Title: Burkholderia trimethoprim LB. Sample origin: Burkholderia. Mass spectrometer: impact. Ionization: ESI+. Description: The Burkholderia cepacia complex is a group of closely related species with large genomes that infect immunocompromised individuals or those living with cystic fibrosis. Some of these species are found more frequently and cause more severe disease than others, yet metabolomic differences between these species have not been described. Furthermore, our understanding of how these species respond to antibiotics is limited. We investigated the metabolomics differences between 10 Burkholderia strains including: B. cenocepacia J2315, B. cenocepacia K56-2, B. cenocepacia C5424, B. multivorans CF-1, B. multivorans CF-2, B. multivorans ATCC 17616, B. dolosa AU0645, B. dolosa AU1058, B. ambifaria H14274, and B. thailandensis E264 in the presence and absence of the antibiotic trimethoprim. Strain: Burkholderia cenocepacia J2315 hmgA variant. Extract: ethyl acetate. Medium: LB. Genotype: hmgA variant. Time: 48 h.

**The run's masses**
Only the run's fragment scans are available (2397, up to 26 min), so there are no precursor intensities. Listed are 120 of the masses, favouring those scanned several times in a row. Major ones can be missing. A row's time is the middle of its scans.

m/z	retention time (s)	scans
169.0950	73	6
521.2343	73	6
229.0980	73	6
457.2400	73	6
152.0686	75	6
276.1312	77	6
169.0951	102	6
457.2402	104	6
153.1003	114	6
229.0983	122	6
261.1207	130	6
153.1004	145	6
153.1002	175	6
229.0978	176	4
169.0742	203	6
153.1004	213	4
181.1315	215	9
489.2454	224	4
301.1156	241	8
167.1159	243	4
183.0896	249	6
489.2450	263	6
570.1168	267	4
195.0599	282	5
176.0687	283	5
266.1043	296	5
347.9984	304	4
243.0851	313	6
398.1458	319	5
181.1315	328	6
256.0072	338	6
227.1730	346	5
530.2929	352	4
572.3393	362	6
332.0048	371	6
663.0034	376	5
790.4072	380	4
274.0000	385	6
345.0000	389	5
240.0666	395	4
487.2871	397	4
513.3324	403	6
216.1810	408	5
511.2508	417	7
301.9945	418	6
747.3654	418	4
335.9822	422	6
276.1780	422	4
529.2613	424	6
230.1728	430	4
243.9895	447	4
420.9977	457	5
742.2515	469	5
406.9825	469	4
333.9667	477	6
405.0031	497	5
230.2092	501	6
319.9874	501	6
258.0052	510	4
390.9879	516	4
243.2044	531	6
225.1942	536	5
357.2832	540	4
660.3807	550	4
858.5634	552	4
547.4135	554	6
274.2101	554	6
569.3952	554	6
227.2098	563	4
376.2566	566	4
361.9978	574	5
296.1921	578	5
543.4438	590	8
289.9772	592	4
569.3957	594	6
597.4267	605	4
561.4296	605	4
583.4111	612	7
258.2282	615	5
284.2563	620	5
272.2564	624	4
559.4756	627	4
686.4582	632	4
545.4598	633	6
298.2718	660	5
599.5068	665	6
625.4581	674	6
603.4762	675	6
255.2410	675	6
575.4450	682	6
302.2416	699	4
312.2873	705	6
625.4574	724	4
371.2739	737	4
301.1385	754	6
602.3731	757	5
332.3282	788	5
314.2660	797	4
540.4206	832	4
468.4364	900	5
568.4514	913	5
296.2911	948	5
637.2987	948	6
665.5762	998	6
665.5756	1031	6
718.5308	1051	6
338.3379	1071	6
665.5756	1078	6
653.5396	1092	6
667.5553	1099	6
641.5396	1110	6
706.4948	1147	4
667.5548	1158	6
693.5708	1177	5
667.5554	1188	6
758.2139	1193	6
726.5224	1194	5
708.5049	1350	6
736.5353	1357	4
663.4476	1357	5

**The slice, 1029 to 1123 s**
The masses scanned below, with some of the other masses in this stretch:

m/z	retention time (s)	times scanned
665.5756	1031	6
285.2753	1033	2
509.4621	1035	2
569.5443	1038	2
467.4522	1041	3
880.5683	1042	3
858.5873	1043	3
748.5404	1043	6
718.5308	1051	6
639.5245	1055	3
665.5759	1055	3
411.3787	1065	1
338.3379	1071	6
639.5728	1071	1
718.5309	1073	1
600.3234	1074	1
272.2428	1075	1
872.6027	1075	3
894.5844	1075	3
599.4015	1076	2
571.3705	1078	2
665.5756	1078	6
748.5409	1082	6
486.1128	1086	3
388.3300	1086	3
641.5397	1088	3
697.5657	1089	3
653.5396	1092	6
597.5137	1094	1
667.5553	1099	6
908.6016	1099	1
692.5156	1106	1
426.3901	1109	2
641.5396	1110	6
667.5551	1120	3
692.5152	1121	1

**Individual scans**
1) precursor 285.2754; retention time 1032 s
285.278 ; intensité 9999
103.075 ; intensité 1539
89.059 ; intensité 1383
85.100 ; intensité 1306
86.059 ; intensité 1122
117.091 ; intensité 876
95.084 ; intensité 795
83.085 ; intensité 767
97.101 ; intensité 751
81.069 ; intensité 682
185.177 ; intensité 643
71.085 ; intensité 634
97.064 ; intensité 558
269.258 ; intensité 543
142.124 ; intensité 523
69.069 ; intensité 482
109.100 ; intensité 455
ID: [M+H]+ of C18H36O2; a weak lead is stearic acid, CCCCCCCCCCCCCCCCCC(=O)O or something close to it. Confidence 0.54. Likely class: Fatty Acyls.
Fragment ions: m/z 69.069 C5H9+; m/z 71.085 C5H11+; m/z 81.069 C6H9+; m/z 83.085 C6H11+; m/z 85.100 C6H13+; m/z 97.064 C6H9O+; m/z 97.101 C7H13+; m/z 103.075 C5H11O2+; m/z 109.100 C8H13+; m/z 117.091 C6H13O2+; m/z 285.278 precursor

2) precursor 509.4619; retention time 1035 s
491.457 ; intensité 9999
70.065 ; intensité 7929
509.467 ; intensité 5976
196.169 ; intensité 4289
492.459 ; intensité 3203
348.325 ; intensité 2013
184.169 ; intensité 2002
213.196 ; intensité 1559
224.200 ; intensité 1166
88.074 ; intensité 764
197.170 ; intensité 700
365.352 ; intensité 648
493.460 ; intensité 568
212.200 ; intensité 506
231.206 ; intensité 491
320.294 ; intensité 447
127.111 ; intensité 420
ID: Mass differences fit H2O to 491.457. Formula candidates: C31H61N2O3+, score 0.64. The first would be C31H60N2O3 as [M+H]+. If C31H61N2O3+: peaks explained: 491.457 C31H59N2O2+, 365.352 C23H45N2O+, 348.325 C23H42NO+, 320.294 C21H38NO+, 231.206 C12H27N2O2+, 224.200 C14H26NO+, 213.196 C12H25N2O+, 212.200 C13H26NO+, 196.169 C12H22NO+, 184.169 C11H22NO+, 70.065 C4H8N+.

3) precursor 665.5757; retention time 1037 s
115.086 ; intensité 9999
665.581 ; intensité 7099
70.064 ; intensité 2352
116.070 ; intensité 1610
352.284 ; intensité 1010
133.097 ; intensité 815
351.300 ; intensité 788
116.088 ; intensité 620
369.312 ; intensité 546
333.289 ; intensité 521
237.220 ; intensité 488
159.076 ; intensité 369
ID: C40H77N2O5+; most likely C40H76N2O5 as [M+H]+. No structure assigned. Confidence 0.98. Likely class: Carboxylic acids and derivatives.
Fragment ions: m/z 70.064 C4H8N+; m/z 115.086 C5H11N2O+; m/z 116.070 C5H10NO2+; m/z 133.097 C5H13N2O2+; m/z 237.220 C16H29O+; m/z 333.289 C21H37N2O+; m/z 351.300 C21H39N2O2+; m/z 352.284 C21H38NO3+; m/z 369.312 C21H41N2O3+; m/z 665.581 precursor

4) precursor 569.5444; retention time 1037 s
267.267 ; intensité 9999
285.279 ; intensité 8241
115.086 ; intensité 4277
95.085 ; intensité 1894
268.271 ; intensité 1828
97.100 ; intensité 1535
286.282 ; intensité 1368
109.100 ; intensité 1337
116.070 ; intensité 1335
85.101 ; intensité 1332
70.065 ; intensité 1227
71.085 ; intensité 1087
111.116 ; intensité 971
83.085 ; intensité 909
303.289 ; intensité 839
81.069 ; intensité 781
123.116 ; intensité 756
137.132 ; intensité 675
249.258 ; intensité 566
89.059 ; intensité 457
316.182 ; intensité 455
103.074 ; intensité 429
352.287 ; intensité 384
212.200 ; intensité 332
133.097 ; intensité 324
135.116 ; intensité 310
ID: Elutes with scan 1, and together they fit one molecule, C18H36O2, as [M+H]+ there and [2M+H]+ here. Going by this scan only: By mass alone: 137.132 C10H17+, 123.116 C9H15+, 116.070 C5H10NO2+, 115.086 C5H11N2O+, 111.116 C8H15+, 109.100 C8H13+, 97.100 C7H13+, 95.085 C7H11+, 85.101 C6H13+, 83.085 C6H11+, 81.069 C6H9+, 71.085 C5H11+, 70.065 C4H8N+.

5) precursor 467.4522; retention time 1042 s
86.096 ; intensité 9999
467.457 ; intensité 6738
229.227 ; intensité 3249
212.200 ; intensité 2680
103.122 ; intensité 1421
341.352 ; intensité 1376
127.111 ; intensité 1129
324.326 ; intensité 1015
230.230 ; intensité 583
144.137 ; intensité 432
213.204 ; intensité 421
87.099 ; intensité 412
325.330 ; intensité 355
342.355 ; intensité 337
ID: C29H59N2O2+; most likely C29H58N2O2 as [M+H]+. No structure assigned. Confidence 0.98.
Possible structures for C29H58N2O2 [M+H]+ (probability): CCCCCCCCCCCCCCCC(=O)NCCCCCNC(=O)CCCCCCC (in silico): 14%; none of these: 86%
Fragment ions: m/z 86.096 C5H12N+; m/z 103.122 C5H15N2+; m/z 127.111 C8H15O+; m/z 144.137 C8H18NO+; m/z 212.200 C13H26NO+; m/z 229.227 C13H29N2O+; m/z 324.326 C21H42NO+; m/z 341.352 C21H45N2O+; m/z 467.457 precursor

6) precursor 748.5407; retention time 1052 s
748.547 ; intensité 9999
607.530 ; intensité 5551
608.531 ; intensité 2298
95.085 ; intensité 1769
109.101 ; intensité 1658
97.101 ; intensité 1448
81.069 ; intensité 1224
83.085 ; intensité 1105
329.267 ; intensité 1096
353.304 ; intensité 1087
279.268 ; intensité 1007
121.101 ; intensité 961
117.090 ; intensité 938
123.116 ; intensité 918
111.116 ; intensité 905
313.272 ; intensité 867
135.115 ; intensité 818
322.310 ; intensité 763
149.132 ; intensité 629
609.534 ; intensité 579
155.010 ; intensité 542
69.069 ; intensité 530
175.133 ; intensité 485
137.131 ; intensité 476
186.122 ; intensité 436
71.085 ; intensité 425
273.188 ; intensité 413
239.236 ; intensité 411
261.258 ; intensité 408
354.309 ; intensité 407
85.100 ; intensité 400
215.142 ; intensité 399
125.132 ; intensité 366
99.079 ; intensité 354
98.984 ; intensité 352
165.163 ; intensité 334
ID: C40H79NO9P+; most likely C40H78NO9P as [M+H]+. No structure assigned. Confidence 0.93. Likely class: Glycerophospholipids.
Fragment ions: m/z 69.069 C5H9+; m/z 71.085 C5H11+; m/z 81.069 C6H9+; m/z 83.085 C6H11+; m/z 85.100 C6H13+; m/z 95.085 C7H11+; m/z 97.101 C7H13+; m/z 98.984 H4O4P+; m/z 109.101 C8H13+; m/z 111.116 C8H15+; m/z 121.101 C9H13+; m/z 123.116 C9H15+; m/z 125.132 C9H17+; m/z 149.132 C11H17+; m/z 155.010 C3H8O5P+; m/z 165.163 C12H21+; m/z 175.133 C9H19O3+; m/z 215.142 C15H19O+; m/z 239.236 C16H31O+; m/z 261.258 C19H33+; m/z 279.268 C19H35O+; m/z 313.272 C19H37O3+; m/z 322.310 C21H40NO+; m/z 329.267 C19H37O4+; m/z 353.304 C22H41O3+; m/z 607.530 C38H71O5+; m/z 748.547 precursor

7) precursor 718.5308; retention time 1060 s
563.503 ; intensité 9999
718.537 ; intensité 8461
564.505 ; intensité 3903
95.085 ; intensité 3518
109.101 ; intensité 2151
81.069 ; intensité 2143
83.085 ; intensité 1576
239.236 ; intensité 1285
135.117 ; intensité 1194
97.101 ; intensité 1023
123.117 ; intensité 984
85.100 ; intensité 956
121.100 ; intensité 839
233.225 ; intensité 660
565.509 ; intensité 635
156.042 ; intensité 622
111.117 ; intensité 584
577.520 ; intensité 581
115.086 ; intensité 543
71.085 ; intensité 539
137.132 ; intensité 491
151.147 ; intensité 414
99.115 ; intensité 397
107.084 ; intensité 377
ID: Ion formula C39H77NO8P+; adduct and structure open. Confidence 0.99. Likely class: Glycerophospholipids.
Fragment ions: m/z 71.085 C5H11+; m/z 81.069 C6H9+; m/z 83.085 C6H11+; m/z 85.100 C6H13+; m/z 95.085 C7H11+; m/z 97.101 C7H13+; m/z 109.101 C8H13+; m/z 111.117 C8H15+; m/z 121.100 C9H13+; m/z 123.117 C9H15+; m/z 135.117 C10H15+; m/z 137.132 C10H17+; m/z 156.042 C3H11NO4P+; m/z 233.225 C17H29+; m/z 239.236 C16H31O+; m/z 563.503 C36H67O4+; m/z 577.520 C37H69O4+; m/z 718.537 precursor

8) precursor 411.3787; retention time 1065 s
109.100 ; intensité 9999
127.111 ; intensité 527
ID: Tentative composition C26H51O3+. Confidence 0.53.
Fragment ions: m/z 109.100 C8H13+; m/z 127.111 C8H15O+

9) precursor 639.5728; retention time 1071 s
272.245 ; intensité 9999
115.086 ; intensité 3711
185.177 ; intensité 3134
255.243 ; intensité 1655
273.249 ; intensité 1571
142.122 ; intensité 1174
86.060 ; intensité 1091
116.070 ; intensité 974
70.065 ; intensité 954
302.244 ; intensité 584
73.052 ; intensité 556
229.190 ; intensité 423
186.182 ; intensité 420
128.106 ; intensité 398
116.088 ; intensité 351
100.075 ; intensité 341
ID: By mass alone: 116.070 C5H10NO2+, 115.086 C5H11N2O+, 86.060 C4H8NO+, 70.065 C4H8N+.

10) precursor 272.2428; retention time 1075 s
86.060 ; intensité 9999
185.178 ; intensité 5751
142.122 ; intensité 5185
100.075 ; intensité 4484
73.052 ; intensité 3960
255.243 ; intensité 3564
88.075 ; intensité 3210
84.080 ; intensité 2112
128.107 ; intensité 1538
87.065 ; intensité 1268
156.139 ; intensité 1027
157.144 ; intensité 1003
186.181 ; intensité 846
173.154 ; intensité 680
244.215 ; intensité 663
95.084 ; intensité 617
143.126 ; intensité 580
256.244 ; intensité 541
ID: By mass alone: 157.144 C7H17N4+. Formula candidates: C13H30N5O+, score 0.11.

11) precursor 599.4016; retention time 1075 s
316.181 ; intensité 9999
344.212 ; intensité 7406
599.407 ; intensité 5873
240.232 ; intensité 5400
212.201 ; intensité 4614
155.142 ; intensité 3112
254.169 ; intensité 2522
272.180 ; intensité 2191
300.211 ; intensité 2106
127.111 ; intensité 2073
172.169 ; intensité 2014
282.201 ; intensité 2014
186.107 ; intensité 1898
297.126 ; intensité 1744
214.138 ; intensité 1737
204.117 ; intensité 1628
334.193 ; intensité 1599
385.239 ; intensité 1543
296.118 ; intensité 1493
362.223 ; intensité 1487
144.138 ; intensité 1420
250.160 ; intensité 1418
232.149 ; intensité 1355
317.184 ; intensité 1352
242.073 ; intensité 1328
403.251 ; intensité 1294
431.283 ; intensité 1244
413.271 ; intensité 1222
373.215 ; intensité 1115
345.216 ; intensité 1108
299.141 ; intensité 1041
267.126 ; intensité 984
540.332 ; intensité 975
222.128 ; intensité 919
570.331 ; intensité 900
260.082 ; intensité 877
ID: By mass alone: 144.138 C8H18NO+.

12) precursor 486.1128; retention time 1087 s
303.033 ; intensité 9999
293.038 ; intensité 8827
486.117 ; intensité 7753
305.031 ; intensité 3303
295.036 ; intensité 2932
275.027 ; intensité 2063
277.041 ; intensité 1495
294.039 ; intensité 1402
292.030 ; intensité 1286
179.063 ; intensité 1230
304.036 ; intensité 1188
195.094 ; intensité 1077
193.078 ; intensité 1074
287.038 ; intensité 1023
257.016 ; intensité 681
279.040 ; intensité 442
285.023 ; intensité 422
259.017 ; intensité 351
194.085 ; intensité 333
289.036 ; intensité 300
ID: Formula candidates: C19H24N3O10S+, score 0.18.

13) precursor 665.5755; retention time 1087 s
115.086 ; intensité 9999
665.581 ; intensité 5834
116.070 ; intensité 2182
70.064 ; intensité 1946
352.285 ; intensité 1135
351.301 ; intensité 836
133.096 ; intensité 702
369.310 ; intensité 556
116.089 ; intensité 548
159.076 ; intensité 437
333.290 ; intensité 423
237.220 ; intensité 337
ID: C40H77N2O5+; most likely C40H76N2O5 as [M+H]+. No structure assigned. Confidence 0.98. Likely class: Carboxylic acids and derivatives.
Fragment ions: m/z 70.064 C4H8N+; m/z 115.086 C5H11N2O+; m/z 116.070 C5H10NO2+; m/z 133.096 C5H13N2O2+; m/z 159.076 C6H11N2O3+; m/z 333.290 C21H37N2O+; m/z 351.301 C21H39N2O2+; m/z 352.285 C21H38NO3+; m/z 369.310 C21H41N2O3+; m/z 665.581 precursor

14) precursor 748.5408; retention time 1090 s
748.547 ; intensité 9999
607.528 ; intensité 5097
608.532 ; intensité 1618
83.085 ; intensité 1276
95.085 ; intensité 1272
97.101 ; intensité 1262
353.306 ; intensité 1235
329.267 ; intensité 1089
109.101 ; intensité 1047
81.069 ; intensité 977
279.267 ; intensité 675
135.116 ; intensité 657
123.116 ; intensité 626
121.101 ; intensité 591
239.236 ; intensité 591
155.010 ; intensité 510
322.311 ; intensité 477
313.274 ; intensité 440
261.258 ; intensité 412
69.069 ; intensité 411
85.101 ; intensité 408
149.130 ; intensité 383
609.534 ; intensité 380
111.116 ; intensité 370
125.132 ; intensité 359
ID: Ion formula C40H79NO9P+; adduct and structure open. Confidence 0.93. Likely class: Glycerophospholipids.
Fragment ions: m/z 69.069 C5H9+; m/z 81.069 C6H9+; m/z 83.085 C6H11+; m/z 85.101 C6H13+; m/z 95.085 C7H11+; m/z 97.101 C7H13+; m/z 109.101 C8H13+; m/z 111.116 C8H15+; m/z 121.101 C9H13+; m/z 123.116 C9H15+; m/z 125.132 C9H17+; m/z 135.116 C10H15+; m/z 155.010 C3H8O5P+; m/z 239.236 C16H31O+; m/z 261.258 C19H33+; m/z 279.267 C19H35O+; m/z 313.274 C19H37O3+; m/z 322.311 C21H40NO+; m/z 329.267 C19H37O4+; m/z 353.306 C22H41O3+; m/z 607.528 C38H71O5+; m/z 748.547 precursor

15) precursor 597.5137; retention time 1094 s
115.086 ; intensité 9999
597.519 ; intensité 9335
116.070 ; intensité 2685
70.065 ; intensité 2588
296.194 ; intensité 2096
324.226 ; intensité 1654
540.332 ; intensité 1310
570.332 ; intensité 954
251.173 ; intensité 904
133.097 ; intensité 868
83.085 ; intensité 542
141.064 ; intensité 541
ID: C35H69N2O5+; most likely C35H68N2O5 as [M+H]+. No structure assigned. Confidence 0.93. Likely class: Carboxylic acids and derivatives.
Possible structures for C35H68N2O5 [M+H]+ (probability): NAOrn 14:0/16:0, CCCCCCCCCCCCCC(=O)OC(CCCCCCCC)CCCCCCC(=O)NC(CCCN)C(=O)O: 8%; 5-amino-2-(9-decanoyloxyicosanoylamino)pentanoic acid, CCCCCCCCCCCC(CCCCCCCC(=O)NC(CCCN)C(=O)O)OC(=O)CCCCCCCCC: 4%; 5-amino-2-(9-undecanoyloxynonadecanoylamino)pentanoic acid, CCCCCCCCCCC(=O)OC(CCCCCCCCCC)CCCCCCCC(=O)NC(CCCN)C(=O)O: 3%; 5-amino-2-(9-dodecanoyloxyoctadecanoylamino)pentanoic acid, CCCCCCCCCCCC(=O)OC(CCCCCCCCC)CCCCCCCC(=O)NC(CCCN)C(=O)O: 3%; none of these: 82%
Fragment ions: m/z 70.065 C4H8N+; m/z 83.085 C6H11+; m/z 115.086 C5H11N2O+; m/z 116.070 C5H10NO2+; m/z 133.097 C5H13N2O2+; m/z 597.519 precursor

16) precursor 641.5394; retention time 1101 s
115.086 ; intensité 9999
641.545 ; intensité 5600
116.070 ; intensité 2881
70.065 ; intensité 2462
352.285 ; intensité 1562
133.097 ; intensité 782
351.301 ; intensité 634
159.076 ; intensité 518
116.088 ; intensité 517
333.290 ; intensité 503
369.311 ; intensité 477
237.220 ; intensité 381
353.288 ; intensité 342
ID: C37H73N2O6+; most likely C37H72N2O6 as [M+H]+. No structure assigned. Confidence 0.83. Likely class: Carboxylic acids and derivatives.
Fragment ions: m/z 70.065 C4H8N+; m/z 115.086 C5H11N2O+; m/z 116.070 C5H10NO2+; m/z 133.097 C5H13N2O2+; m/z 159.076 C6H11N2O3+; m/z 333.290 C21H37N2O+; m/z 351.301 C21H39N2O2+; m/z 352.285 C21H38NO3+; m/z 369.311 C21H41N2O3+; m/z 641.545 precursor

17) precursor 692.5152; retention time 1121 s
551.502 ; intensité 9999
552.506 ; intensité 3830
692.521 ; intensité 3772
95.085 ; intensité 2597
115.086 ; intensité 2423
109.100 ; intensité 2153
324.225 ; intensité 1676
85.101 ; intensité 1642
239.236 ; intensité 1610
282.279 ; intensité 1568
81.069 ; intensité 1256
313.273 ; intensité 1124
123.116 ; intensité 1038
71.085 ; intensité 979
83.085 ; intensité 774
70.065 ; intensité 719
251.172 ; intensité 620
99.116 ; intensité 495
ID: Lipid: PE 32:0 (C37H74NO8P, [M+H]+).
Fragment ions: m/z 70.065 C4H8N+; m/z 71.085 C5H11+; m/z 81.069 C6H9+; m/z 83.085 C6H11+; m/z 85.101 C6H13+; m/z 95.085 C7H11+; m/z 109.100 C8H13+; m/z 123.116 C9H15+; m/z 239.236 C16H31O+; m/z 282.279 C18H36NO+; m/z 313.273 C19H37O3+; m/z 551.502 C35H67O4+; m/z 692.521 precursor

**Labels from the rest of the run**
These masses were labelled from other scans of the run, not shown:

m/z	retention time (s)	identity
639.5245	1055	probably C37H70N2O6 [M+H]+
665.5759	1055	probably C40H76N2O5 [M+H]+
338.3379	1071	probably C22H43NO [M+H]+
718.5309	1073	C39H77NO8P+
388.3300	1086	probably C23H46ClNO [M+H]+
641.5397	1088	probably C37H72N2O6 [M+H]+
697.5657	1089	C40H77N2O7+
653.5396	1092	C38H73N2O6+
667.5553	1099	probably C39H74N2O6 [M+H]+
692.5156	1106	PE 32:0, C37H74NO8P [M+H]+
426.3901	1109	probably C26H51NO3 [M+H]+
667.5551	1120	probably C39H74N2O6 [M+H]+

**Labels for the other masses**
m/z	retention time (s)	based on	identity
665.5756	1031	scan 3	probably C40H76N2O5 [M+H]+
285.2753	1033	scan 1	tentatively stearic acid or an isomer, C18H36O2 [M+H]+
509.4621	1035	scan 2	no label
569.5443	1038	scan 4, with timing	probably [2M+H]+ of the molecule that gives 285.2753 (tentatively stearic acid or an isomer)
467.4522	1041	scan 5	probably C29H58N2O2 [M+H]+
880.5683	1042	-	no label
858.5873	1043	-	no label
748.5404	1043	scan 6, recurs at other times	probably C40H78NO9P [M+H]+ (perhaps background, or a peak's tail)
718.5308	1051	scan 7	C39H77NO8P+
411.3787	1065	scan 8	tentatively C26H51O3+
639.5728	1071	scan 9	no label
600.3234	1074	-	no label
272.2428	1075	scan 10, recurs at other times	no label (perhaps background, or a peak's tail)
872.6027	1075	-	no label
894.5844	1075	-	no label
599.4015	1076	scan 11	no label
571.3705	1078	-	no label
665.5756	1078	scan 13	probably C40H76N2O5 [M+H]+
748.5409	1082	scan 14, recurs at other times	C40H79NO9P+ (perhaps background, or a peak's tail)
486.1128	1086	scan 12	no label
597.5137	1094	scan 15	probably C35H68N2O5 [M+H]+
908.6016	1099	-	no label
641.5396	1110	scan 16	probably C37H72N2O6 [M+H]+
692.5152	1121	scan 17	PE 32:0, C37H74NO8P [M+H]+

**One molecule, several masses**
- At 1033 s, 2 masses probably come from one molecule, tentatively stearic acid or an isomer (C18H36O2): 285.2753 [M+H]+ and 569.5443 [2M+H]+.